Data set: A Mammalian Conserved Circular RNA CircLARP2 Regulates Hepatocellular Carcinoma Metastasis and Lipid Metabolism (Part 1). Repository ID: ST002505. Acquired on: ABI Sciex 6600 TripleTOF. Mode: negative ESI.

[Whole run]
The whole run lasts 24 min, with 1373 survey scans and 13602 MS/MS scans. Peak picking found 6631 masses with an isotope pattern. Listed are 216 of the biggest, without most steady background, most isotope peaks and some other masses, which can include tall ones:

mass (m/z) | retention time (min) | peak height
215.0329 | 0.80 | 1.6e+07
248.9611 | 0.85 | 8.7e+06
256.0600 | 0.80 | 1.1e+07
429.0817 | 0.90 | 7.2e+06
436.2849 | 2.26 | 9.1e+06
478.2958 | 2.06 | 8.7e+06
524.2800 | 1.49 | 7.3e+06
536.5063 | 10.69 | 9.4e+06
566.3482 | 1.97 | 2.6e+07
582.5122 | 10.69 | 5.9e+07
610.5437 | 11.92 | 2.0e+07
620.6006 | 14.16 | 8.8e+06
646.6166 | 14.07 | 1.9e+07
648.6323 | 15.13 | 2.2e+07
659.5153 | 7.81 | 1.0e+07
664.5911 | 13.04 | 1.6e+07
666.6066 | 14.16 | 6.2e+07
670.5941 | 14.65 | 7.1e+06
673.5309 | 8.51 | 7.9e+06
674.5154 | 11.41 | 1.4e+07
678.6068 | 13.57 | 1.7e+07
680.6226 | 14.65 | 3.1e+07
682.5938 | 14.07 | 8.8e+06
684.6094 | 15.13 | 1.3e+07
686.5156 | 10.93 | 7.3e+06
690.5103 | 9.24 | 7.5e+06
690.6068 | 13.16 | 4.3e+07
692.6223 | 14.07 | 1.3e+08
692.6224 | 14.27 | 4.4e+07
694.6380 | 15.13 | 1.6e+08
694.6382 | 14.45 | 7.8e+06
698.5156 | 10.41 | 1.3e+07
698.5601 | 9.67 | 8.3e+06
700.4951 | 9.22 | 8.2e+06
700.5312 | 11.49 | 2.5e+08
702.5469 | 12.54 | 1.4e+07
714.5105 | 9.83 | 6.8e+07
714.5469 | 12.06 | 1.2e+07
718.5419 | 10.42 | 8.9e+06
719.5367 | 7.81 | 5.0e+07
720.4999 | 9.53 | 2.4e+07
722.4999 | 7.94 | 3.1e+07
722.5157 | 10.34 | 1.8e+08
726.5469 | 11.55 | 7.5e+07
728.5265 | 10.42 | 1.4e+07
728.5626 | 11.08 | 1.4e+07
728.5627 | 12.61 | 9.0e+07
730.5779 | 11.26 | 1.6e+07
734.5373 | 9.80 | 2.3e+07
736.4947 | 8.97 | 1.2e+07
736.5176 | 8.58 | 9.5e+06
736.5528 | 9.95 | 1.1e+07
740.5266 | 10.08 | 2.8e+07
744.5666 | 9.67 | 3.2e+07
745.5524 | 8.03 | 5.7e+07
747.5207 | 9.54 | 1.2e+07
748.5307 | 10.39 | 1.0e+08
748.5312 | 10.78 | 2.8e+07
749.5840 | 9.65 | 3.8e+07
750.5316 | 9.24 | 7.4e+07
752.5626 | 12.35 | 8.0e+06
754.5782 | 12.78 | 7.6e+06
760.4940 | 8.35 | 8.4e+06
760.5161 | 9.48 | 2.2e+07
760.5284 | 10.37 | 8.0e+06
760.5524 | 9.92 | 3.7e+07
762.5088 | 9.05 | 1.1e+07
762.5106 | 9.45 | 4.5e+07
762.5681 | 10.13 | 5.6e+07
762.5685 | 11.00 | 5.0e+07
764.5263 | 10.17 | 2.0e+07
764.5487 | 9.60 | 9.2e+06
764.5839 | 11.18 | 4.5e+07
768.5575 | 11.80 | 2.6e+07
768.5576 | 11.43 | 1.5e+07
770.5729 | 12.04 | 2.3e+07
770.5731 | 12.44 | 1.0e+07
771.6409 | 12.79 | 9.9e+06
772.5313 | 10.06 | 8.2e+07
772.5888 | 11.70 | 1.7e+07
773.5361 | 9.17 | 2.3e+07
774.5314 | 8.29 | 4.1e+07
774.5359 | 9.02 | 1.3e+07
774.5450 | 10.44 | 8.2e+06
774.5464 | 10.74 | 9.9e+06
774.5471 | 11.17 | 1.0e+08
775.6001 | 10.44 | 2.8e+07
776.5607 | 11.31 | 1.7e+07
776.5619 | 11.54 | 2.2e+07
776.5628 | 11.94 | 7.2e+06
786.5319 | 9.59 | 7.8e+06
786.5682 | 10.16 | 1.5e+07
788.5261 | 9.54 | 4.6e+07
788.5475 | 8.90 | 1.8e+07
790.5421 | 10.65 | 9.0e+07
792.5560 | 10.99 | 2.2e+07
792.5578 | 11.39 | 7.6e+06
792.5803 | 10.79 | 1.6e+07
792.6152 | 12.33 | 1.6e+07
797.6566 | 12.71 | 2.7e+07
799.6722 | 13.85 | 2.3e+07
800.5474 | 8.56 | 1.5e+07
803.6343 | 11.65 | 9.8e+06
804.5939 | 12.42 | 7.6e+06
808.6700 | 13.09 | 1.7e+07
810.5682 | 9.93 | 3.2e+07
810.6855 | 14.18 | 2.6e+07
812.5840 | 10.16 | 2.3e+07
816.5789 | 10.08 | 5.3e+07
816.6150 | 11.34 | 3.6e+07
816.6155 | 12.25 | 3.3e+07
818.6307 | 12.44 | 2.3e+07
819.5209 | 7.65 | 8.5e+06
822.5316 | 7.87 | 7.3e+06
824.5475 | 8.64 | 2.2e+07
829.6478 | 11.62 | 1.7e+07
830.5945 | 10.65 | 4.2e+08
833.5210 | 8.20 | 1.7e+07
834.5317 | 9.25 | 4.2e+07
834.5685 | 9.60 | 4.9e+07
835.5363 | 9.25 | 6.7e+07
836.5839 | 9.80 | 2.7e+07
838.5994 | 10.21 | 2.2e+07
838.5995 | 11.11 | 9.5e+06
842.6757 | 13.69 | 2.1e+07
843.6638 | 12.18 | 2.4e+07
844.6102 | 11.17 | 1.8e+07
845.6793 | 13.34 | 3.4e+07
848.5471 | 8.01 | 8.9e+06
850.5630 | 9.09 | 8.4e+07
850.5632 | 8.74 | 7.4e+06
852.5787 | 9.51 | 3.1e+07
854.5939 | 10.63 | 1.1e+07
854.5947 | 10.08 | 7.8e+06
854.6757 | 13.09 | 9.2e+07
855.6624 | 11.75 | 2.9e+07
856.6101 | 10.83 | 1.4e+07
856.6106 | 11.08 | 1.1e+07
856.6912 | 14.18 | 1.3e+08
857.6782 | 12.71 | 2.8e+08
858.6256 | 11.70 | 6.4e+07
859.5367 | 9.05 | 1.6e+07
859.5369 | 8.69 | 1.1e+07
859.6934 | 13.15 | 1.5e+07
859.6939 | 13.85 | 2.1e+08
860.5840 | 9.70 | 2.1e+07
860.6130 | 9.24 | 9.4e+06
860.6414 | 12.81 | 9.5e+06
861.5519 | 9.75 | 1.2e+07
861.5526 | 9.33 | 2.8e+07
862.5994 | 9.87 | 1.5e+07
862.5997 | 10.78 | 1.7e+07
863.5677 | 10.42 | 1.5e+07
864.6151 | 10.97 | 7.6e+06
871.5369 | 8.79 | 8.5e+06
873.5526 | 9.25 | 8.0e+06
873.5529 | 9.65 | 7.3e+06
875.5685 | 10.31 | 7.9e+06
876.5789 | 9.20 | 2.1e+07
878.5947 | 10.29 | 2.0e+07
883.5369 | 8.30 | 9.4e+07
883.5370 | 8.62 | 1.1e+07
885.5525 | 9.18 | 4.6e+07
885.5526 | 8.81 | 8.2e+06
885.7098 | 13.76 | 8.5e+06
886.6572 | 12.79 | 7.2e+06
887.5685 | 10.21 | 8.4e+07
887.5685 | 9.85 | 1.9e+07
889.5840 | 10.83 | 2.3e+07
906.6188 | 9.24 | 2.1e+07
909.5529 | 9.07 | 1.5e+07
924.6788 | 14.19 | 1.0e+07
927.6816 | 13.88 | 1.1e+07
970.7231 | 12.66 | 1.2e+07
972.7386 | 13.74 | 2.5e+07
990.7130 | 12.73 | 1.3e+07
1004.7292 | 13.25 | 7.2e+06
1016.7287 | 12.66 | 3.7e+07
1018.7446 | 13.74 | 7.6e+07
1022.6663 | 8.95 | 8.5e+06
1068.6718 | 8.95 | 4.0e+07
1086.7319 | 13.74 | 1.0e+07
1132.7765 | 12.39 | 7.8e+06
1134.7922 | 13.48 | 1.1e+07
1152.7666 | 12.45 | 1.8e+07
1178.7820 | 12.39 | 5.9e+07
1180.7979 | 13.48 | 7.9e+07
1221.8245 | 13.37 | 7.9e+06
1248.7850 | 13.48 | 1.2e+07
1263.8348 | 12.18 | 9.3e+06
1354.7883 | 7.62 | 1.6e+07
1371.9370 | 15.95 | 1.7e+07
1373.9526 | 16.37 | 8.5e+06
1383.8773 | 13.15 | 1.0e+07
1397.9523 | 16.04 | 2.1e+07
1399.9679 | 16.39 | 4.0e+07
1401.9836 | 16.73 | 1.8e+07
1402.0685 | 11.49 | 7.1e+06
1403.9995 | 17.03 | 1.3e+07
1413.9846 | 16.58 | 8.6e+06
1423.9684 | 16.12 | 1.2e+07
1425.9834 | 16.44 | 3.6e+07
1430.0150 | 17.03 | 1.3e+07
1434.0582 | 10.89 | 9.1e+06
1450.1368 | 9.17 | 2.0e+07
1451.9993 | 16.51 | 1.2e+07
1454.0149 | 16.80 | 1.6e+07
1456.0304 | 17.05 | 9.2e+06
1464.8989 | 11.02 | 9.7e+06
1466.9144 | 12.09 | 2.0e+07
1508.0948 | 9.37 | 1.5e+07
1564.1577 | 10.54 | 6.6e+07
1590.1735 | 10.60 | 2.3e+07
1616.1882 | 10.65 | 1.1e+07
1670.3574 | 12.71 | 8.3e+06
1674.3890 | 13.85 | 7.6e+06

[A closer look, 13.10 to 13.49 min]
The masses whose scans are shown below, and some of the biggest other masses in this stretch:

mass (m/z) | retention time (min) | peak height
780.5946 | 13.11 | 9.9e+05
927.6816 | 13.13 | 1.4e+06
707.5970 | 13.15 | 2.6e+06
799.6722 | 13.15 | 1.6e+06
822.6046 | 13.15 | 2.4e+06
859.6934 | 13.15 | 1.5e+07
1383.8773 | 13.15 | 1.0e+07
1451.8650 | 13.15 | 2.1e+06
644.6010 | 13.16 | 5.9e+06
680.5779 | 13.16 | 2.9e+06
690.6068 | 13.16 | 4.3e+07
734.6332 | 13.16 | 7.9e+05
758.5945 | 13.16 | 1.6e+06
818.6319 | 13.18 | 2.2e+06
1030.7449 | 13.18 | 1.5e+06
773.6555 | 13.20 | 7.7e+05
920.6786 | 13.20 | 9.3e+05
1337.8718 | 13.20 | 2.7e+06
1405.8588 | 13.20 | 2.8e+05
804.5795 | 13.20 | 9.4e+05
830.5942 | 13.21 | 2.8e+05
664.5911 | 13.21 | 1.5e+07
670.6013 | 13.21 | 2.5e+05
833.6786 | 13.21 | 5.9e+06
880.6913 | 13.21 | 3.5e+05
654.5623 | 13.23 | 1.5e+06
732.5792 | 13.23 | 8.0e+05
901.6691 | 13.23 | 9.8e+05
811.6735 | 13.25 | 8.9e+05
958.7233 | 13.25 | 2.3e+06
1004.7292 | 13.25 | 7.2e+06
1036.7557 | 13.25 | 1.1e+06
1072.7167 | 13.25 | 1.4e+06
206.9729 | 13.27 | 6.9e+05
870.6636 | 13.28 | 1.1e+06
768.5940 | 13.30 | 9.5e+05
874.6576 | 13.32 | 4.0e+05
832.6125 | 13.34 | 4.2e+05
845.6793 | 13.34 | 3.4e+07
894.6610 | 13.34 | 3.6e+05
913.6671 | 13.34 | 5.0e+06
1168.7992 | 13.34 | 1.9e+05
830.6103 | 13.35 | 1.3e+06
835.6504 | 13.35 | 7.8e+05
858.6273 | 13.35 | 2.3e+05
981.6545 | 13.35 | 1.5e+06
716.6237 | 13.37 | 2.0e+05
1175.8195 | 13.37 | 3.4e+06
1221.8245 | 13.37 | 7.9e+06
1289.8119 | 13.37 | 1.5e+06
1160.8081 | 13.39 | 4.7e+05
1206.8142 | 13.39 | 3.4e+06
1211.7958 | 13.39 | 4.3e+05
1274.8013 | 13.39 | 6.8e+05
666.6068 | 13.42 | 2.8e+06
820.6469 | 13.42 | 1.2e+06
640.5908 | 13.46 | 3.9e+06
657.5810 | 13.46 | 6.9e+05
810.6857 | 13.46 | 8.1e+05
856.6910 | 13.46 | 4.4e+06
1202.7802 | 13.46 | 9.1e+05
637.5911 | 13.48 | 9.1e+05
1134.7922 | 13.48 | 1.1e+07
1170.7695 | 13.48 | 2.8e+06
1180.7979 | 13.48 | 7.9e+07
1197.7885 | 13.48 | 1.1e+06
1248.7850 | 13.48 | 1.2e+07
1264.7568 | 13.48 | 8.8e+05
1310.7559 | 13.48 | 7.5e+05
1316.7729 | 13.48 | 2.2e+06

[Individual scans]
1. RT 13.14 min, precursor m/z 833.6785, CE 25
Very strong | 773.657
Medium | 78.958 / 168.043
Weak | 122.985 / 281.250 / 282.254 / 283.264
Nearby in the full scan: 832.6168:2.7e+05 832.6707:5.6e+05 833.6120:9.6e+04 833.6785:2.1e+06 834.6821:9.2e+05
Fragments are those of a sphingomyelin. Mass fits SM 40:0;O2, C45H93N2O6P, as [M+HCOO]-. Only the total of carbons and double bonds is known.
Assigned peaks:
- 773.657 = C44H90N2O6P-
- 168.043 = C4H11NO4P-

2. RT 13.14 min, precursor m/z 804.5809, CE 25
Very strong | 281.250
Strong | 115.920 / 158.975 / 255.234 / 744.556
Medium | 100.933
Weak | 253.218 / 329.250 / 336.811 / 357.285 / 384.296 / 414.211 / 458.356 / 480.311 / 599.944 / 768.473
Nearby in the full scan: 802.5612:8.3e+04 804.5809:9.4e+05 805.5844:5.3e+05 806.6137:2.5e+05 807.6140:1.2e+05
PC 16:0_18:1, C42H82NO8P, [M+HCOO]-; phosphatidylcholine by its class-specific fragments. Chain lengths come from the fragments; sn-positions and double-bond positions are open.
Assigned peaks:
- 744.556 = C41H79NO8P-
- 281.250 = C18H33O2-
- 255.234 = C16H31O2-

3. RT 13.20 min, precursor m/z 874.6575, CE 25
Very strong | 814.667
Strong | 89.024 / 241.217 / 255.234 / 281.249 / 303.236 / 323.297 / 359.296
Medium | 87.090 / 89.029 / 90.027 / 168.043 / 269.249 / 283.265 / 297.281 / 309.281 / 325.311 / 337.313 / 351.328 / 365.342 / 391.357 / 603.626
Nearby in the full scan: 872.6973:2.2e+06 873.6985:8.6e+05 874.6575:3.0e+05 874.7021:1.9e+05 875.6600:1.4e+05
Ion formula C48H93NO10P-; adduct and structure open. (p = 0.98). Likely class: Glycerophospholipids.
Assigned peaks:
- 359.296 = C24H39O2-
- 351.328 = C23H43O2-
- 337.313 = C22H41O2-
- 325.311 = C21H41O2-
- 323.297 = C21H39O2-
- 309.281 = C20H37O2-
- 297.281 = C19H37O2-
- 283.265 = C18H35O2-
- 281.249 = C18H33O2-
- 269.249 = C17H33O2-
- 255.234 = C16H31O2-
- 168.043 = C4H11NO4P-
- 89.024 = C3H5O3-

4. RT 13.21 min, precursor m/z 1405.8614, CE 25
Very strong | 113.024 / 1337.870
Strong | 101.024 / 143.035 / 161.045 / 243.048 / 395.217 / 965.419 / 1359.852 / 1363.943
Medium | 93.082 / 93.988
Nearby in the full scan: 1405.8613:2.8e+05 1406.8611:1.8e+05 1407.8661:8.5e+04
Ion formula probably C69H126N2NaO25-. This ion alone may not settle the call. (p = 0.58).
Assigned peaks:
- 1359.852 = C68H124N2NaO23-
- 965.419 = C37H70N2NaO25-
- 395.217 = C18H32N2NaO6-
- 243.048 = C5H11N2O9-
- 161.045 = C6H9O5-
- 143.035 = C6H7O4-

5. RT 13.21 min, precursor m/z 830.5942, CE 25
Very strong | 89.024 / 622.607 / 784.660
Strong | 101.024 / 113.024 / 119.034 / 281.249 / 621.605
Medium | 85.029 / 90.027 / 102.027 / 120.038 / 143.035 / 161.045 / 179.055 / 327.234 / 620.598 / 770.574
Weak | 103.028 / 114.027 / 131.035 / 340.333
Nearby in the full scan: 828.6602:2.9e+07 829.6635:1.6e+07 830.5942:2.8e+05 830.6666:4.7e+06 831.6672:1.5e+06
Ion formula C45H85NO10P-; adduct and structure open. This scan alone may not settle the call. The spectrum may be mixed.

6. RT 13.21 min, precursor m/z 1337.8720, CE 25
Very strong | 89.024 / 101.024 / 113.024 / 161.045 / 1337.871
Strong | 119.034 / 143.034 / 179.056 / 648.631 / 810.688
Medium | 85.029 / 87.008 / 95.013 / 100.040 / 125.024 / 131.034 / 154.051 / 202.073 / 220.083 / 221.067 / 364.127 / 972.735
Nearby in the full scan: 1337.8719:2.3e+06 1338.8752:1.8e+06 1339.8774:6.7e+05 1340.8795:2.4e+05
Ion formula C68H125N2O23-; adduct and structure open.

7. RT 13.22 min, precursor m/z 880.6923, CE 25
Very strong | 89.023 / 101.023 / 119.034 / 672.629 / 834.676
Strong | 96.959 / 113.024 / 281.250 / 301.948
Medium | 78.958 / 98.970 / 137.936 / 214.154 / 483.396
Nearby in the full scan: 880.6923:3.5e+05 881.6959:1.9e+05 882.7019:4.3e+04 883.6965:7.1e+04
Ion formula probably C51H94NO10-.

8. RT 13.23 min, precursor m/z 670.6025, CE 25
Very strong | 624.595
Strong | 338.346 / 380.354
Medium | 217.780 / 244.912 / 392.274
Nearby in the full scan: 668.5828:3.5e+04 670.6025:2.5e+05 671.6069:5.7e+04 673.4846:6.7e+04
Ranked ion formulas (unconfirmed): C40H80NO6- 0.66. If C40H80NO6-: assigned product ions: 624.595 C39H78NO4-, 380.354 C24H46NO2-.

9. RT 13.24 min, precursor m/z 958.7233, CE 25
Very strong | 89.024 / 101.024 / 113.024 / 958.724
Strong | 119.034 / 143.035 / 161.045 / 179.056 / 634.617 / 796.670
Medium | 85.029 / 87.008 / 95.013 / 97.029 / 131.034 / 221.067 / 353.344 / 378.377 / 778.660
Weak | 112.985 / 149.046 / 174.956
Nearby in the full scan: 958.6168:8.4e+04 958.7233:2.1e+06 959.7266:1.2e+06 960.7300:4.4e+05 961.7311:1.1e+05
Ion formula C53H100NO13-; adduct and structure open.

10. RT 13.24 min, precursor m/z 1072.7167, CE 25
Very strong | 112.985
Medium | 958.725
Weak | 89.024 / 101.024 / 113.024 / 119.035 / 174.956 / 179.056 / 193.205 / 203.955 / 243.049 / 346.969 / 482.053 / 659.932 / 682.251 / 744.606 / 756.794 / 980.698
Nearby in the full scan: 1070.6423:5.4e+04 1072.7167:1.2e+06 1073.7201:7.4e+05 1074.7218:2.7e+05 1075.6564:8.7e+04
Elutes with scan 9, and together they fit one molecule, C53H101NO13, as [M-H]- there and [M+CF3COO]- here. Going by this scan only: Ion formula C55H103NNaO17-; adduct and structure open. This ion alone may not settle the call.

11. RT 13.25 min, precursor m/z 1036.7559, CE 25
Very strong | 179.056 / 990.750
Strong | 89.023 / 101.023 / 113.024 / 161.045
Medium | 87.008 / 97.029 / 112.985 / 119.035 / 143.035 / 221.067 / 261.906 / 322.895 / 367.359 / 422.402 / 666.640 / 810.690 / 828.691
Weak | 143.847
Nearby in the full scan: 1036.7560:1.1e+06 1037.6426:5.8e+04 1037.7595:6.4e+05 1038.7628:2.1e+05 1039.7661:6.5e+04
Ion formula probably C55H106NO16-. (p = 0.71).
Assigned peaks:
- 990.750 = C54H104NO14-
- 422.402 = C27H52NO2-
- 367.359 = C24H47O2-
- 221.067 = C8H13O7-
- 179.056 = C6H11O6-
- 161.045 = C6H9O5-
- 143.035 = C6H7O4-
- 119.035 = C4H7O4-
- 113.024 = C5H5O3-

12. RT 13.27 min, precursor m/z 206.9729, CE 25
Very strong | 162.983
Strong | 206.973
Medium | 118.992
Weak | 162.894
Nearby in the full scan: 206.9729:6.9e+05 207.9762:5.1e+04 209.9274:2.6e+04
Likely inorganic or metal-containing ion. (p = 0.80)

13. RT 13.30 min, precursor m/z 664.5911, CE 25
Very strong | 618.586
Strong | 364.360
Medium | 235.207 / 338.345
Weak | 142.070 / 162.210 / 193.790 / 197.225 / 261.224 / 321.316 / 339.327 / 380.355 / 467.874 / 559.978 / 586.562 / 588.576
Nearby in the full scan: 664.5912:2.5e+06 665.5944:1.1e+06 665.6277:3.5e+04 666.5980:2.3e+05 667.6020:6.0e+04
Ion formula C41H78NO5-; adduct and structure open. (p = 1.00). Likely class: Fatty Acyls.
Assigned peaks:
- 618.586 = C40H76NO3-
- 380.355 = C24H46NO2-
- 364.360 = C24H46NO-
- 339.327 = C22H43O2-
- 235.207 = C16H27O-

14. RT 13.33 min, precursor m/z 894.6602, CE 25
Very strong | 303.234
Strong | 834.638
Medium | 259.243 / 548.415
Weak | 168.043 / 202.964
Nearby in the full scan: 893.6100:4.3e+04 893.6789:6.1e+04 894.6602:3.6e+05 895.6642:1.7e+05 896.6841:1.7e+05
Tentatively the lipid PC O-42:5 (C50H92NO7P, [M+HCOO]-). (p = 0.52).
Assigned peaks:
- 834.638 = C49H89NO7P-
- 303.234 = C20H31O2-
- 259.243 = C19H31-
- 168.043 = C4H11NO4P-

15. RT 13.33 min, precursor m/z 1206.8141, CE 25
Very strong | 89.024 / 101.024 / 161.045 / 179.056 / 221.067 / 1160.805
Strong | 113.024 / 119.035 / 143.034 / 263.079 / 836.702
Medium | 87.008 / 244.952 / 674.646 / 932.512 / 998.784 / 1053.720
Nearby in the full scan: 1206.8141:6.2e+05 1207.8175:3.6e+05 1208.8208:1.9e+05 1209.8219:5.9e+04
Ion formula C63H116NO20-; adduct and structure open. (p = 0.97).
Assigned peaks:
- 1160.805 = C62H114NO18-
- 998.784 = C61H106O10-•
- 836.702 = C50H94NO8-
- 263.079 = C10H15O8-
- 221.067 = C8H13O7-
- 179.056 = C6H11O6-
- 161.045 = C6H9O5-
- 119.035 = C4H7O4-
- 113.024 = C5H5O3-

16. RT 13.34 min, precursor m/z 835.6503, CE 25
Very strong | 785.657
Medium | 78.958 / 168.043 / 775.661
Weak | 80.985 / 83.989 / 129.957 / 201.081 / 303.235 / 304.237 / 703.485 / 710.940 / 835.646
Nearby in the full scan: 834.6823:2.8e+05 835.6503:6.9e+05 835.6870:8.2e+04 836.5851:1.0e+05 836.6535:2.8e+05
Ion formula probably C46H93ClN2O6P-. This ion alone may not settle the call.

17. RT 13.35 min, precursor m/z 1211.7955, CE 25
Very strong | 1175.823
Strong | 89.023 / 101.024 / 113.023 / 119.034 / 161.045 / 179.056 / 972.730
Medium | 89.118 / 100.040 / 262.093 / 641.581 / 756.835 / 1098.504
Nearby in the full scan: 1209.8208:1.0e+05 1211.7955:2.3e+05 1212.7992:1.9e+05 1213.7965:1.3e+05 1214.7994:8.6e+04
Ion C62H116ClN2O18-, likely [M+Cl]- of C62H116N2O18; structure open.

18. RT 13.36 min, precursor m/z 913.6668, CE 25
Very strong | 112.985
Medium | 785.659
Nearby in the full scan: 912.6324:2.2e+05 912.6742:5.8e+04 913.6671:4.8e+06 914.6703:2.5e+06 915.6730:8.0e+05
Comes out with scan 16, and together they fit one molecule, C46H93N2O6P, as [M+Cl]- there and [M+CF3COO]- here. From this scan alone: Ion formula probably C48H95N2NaO10P-. This ion alone may not settle the call.

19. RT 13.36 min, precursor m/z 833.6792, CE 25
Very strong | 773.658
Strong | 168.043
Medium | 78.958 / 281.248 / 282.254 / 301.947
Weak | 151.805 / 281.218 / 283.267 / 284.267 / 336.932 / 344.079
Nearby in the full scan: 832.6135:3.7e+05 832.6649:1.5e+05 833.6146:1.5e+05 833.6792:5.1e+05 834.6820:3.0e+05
sphingomyelin; SM 40:0;O2; C45H93N2O6P; [M+HCOO]-. Only the total of carbons and double bonds is known.
Assigned peaks:
- 773.658 = C44H90N2O6P-
- 281.248 = C18H33O2-
- 168.043 = C4H11NO4P-

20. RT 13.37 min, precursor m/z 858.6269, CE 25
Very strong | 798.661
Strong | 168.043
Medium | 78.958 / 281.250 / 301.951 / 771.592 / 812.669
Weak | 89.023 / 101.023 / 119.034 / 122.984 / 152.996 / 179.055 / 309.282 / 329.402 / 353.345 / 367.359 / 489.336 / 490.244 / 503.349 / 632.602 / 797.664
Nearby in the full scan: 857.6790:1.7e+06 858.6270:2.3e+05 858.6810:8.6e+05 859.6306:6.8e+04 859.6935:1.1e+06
Ion formula probably C47H89NO10P-. This ion alone may not settle the call. Much of the strong signal is not assigned to this ion. The spectrum may be mixed.

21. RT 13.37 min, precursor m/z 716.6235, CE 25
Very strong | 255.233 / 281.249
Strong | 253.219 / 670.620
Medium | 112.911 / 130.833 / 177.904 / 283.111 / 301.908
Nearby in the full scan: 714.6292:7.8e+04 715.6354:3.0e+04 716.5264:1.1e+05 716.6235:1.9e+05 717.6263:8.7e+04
Ranked ion formulas (unconfirmed): C45H82NO5- 0.78. If C45H82NO5-: fragments: 281.249 C18H33O2-, 255.233 C16H31O2-, 253.219 C16H29O2-.

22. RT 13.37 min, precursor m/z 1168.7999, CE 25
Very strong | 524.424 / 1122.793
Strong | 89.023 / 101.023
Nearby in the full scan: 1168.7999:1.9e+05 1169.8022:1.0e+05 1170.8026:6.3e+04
Ion formula probably C60H114NO20-. This scan alone may not settle the call.

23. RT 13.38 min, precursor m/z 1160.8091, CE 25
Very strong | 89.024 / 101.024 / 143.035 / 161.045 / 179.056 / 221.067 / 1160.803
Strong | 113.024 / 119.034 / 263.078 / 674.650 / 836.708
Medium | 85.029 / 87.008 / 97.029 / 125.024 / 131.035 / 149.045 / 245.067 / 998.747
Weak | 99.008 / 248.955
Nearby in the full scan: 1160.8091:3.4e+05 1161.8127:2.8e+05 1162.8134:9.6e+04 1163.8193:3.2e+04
Comes out with scan 15, and together they fit one molecule, C62H115NO18, as [M+HCOO]- there and [M-H]- here. [M-H]- of C62H115NO18; a weak lead is iGb3Cer d18:1/26:1, CCCCCCCCC=CCCCCCCCCCCCCCCCC(=O)NC(COC1OC(CO)C(OC2OC(CO)C(O)C(OC3OC(CO)C(O)C(O)C3O)C2O)C(O)C1O)C(O)C=CCCCCCCCCCCCCC or something close to it. (p = 0.51).
Assigned peaks:
- 1160.803 = C62H114NO18- precursor
- 998.747 = C60H102O11-•
- 263.078 = C10H15O8-
- 245.067 = C10H13O7-
- 221.067 = C8H13O7-
- 179.056 = C6H11O6-
- 161.045 = C6H9O5-
- 143.035 = C6H7O4-
- 131.035 = C5H7O4-
- 125.024 = C6H5O3-
- 119.034 = C4H7O4-
- 99.008 = C4H3O3-
- 85.029 = C4H5O2-

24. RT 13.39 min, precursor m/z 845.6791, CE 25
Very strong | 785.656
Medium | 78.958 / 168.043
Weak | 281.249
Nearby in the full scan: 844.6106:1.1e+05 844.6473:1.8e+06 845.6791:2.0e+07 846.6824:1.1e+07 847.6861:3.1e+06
Elutes with scan 16, and the two masses fit one molecule, C46H93N2O6P, as [M+Cl]- there and [M+HCOO]- here. The ion is then C47H94N2O8P-.
Assigned peaks:
- 785.656 = C45H90N2O6P-
- 168.043 = C4H11NO4P-

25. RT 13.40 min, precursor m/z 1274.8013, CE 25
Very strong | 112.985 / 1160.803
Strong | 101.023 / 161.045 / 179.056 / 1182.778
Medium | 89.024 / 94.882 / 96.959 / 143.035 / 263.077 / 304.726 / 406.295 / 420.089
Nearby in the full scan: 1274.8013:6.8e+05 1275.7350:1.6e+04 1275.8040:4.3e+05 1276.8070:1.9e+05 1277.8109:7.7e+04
Elutes with scan 23, and the two masses fit one molecule, C62H115NO18, as [M-H]- there and [M+CF3COO]- here. The ion is then C64H115F3NO20-.

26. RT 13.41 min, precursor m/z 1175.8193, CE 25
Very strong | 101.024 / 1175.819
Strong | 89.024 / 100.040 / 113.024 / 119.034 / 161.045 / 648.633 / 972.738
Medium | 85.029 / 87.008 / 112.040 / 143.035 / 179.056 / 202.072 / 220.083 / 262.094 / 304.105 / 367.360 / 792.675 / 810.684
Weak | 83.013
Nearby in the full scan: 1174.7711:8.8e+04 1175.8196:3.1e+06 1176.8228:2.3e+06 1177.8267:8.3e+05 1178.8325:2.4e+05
Elutes with scan 17, and together they fit one molecule, C62H116N2O18, as [M+Cl]- there and [M-H]- here. That would make the ion C62H115N2O18-.

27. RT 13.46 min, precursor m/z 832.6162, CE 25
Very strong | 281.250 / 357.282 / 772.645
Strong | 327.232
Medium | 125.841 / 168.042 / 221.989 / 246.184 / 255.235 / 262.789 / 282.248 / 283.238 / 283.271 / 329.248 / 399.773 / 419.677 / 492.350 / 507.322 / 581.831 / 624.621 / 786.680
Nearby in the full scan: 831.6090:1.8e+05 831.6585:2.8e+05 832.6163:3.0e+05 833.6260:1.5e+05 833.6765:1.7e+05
Ion formula probably C49H85NO7P-. What was isolated is the M+2 isotope of that ion. (p = 0.62)

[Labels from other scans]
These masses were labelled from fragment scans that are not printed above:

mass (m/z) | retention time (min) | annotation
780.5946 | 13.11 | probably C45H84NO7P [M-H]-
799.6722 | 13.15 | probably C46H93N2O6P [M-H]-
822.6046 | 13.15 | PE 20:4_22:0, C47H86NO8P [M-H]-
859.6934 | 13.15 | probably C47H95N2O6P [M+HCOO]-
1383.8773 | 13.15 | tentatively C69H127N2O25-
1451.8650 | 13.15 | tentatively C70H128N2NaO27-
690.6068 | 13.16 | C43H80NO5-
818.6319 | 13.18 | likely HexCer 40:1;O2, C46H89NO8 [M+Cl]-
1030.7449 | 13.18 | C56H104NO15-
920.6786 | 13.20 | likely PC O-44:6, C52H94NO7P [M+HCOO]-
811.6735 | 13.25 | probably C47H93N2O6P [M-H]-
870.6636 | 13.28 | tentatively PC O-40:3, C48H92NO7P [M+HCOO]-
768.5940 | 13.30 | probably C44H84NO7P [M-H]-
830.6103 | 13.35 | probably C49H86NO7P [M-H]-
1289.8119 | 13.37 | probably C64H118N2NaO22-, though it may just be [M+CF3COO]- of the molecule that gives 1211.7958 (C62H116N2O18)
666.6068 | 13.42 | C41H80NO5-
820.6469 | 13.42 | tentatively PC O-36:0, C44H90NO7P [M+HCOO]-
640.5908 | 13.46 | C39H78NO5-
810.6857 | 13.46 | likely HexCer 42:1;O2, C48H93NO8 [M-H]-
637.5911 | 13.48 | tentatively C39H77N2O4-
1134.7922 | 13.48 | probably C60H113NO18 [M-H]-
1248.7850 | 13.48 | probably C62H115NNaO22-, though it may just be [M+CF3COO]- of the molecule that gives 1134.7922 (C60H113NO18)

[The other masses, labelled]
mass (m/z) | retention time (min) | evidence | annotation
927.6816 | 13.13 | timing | probably [M+HCOO+HCOONa]- of the molecule that gives 859.6934 (C47H95N2O6P)
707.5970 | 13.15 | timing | probably [M+NO3]- of the molecule that gives 690.6068 (C42H79NO3)
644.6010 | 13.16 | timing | probably [M-H]- of the molecule that gives 690.6068 (C42H79NO3)
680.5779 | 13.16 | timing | probably [M+Cl]- of the molecule that gives 690.6068 (C42H79NO3)
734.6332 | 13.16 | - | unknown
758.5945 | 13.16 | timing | probably [M+HCOO+HCOONa]- of the molecule that gives 690.6068 (C42H79NO3)
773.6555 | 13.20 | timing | probably an in-source fragment of the molecule that gives 833.6786 (SM 40:0;O2)
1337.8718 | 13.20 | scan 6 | probably C68H125N2O23-
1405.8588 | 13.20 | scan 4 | tentatively C69H126N2NaO25-
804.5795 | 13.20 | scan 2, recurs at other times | PC 16:0_18:1, C42H82NO8P [M+HCOO]- (perhaps background, or a peak's tail)
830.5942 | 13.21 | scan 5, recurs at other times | probably C45H85NO10P- (the spectrum may be mixed) (perhaps background, or a peak's tail)
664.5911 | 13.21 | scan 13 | C41H78NO5-, which with 654.5623 and 732.5792 fits [M+HCOO]- of C40H77NO3
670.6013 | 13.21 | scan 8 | unknown
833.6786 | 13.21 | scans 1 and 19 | SM 40:0;O2, C45H93N2O6P [M+HCOO]-
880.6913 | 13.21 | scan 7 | tentatively C51H94NO10-
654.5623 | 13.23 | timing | probably [M+Cl]- of the molecule that gives 664.5911 (C40H77NO3)
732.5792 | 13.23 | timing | probably [M+HCOO+HCOONa]- of the molecule that gives 664.5911 (C40H77NO3)
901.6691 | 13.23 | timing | probably [M+HCOO+HCOONa]- of the molecule that gives 833.6786 (SM 40:0;O2)
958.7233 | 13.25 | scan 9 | probably C53H100NO13-, which with 1004.7292 fits [M-H]- of C53H101NO13
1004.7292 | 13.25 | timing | probably [M+HCOO]- of the molecule that gives 958.7233 (C53H101NO13)
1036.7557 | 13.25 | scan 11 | tentatively C55H106NO16-
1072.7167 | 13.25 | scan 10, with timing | probably C55H103NNaO17-, though it may just be [M+CF3COO]- of the molecule that gives 958.7233 (C53H101NO13)
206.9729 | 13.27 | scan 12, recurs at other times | probably an inorganic or metal-containing ion (perhaps background, or a peak's tail)
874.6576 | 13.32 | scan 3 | C48H93NO10P-
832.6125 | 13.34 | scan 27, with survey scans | probably an isotope peak of 830.6103
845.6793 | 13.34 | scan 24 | probably C46H93N2O6P [M+HCOO]-
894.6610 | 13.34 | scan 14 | tentatively PC O-42:5, C50H92NO7P [M+HCOO]-
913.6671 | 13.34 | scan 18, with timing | probably [M+HCOO+HCOONa]- of the molecule that gives 845.6793 (C46H93N2O6P)
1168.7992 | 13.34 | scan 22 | tentatively C60H114NO20-
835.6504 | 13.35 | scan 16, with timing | probably [M+Cl]- of the molecule that gives 845.6793 (C46H93N2O6P)
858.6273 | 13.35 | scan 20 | tentatively C47H89NO10P- (the spectrum may be mixed)
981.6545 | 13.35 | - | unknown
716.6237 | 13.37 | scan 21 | unknown
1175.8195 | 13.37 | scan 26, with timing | probably [M-H]- of the molecule that gives 1211.7958 (C62H116N2O18)
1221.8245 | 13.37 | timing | probably [M+HCOO]- of the molecule that gives 1211.7958 (C62H116N2O18)
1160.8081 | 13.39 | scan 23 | tentatively iGb3Cer d18:1/26:1 or an isomer, C62H115NO18 [M-H]-
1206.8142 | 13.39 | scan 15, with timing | probably [M+HCOO]- of the molecule that gives 1160.8081 (tentatively iGb3Cer d18:1/26:1 or an isomer)
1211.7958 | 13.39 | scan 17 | probably C62H116N2O18 [M+Cl]-
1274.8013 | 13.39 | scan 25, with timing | probably [M+CF3COO]- of the molecule that gives 1160.8081 (tentatively iGb3Cer d18:1/26:1 or an isomer)
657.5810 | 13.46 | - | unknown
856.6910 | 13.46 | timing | probably [M+HCOO]- of the molecule that gives 810.6857 (likely HexCer 42:1;O2)
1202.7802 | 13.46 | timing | probably [M-H+HCOONa]- of the molecule that gives 1134.7922 (C60H113NO18)
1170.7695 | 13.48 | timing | probably [M+Cl]- of the molecule that gives 1134.7922 (C60H113NO18)
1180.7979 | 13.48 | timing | probably [M+HCOO]- of the molecule that gives 1134.7922 (C60H113NO18)
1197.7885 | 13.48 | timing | probably [M+NO3]- of the molecule that gives 1134.7922 (C60H113NO18)
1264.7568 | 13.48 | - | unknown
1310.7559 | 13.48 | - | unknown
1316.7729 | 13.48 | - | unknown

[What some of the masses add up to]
- At 13.15 min, 2 masses probably come from one molecule, C47H95N2O6P: 859.6934 [M+HCOO]- and 927.6816 [M+HCOO+HCOONa]-.
- At 13.16 min, 5 masses probably come from one molecule, C42H79NO3: 690.6068 [M+HCOO]-, 644.6010 [M-H]-, 680.5779 [M+Cl]-, 707.5970 [M+NO3]- and 758.5945 [M+HCOO+HCOONa]-.
- At 13.21 min, 3 masses probably come from one molecule, SM 40:0;O2 (C45H93N2O6P): 833.6786 [M+HCOO]-, 901.6691 [M+HCOO+HCOONa]- and 773.6555 fragment.
- At 13.21 min, 3 masses probably come from one molecule, C40H77NO3: 664.5911 [M+HCOO]-, 654.5623 [M+Cl]- and 732.5792 [M+HCOO+HCOONa]-.
- At 13.25 min, 2 masses probably come from one molecule, C53H101NO13: 958.7233 [M-H]- and 1004.7292 [M+HCOO]-.
- At 13.34 min, 3 masses probably come from one molecule, C46H93N2O6P: 845.6793 [M+HCOO]-, 835.6504 [M+Cl]- and 913.6671 [M+HCOO+HCOONa]-.
- At 13.39 min, 3 masses probably come from one molecule, tentatively iGb3Cer d18:1/26:1 or an isomer (C62H115NO18): 1160.8081 [M-H]-, 1206.8142 [M+HCOO]- and 1274.8013 [M+CF3COO]-.
- At 13.39 min, 3 masses probably come from one molecule, C62H116N2O18: 1211.7958 [M+Cl]-, 1175.8195 [M-H]- and 1221.8245 [M+HCOO]-.
- At 13.46 min, 2 masses probably come from one molecule, likely HexCer 42:1;O2 (C48H93NO8): 810.6857 [M-H]- and 856.6910 [M+HCOO]-.
- At 13.48 min, 5 masses probably come from one molecule, C60H113NO18: 1134.7922 [M-H]-, 1180.7979 [M+HCOO]-, 1170.7695 [M+Cl]-, 1197.7885 [M+NO3]- and 1202.7802 [M-H+HCOONa]-.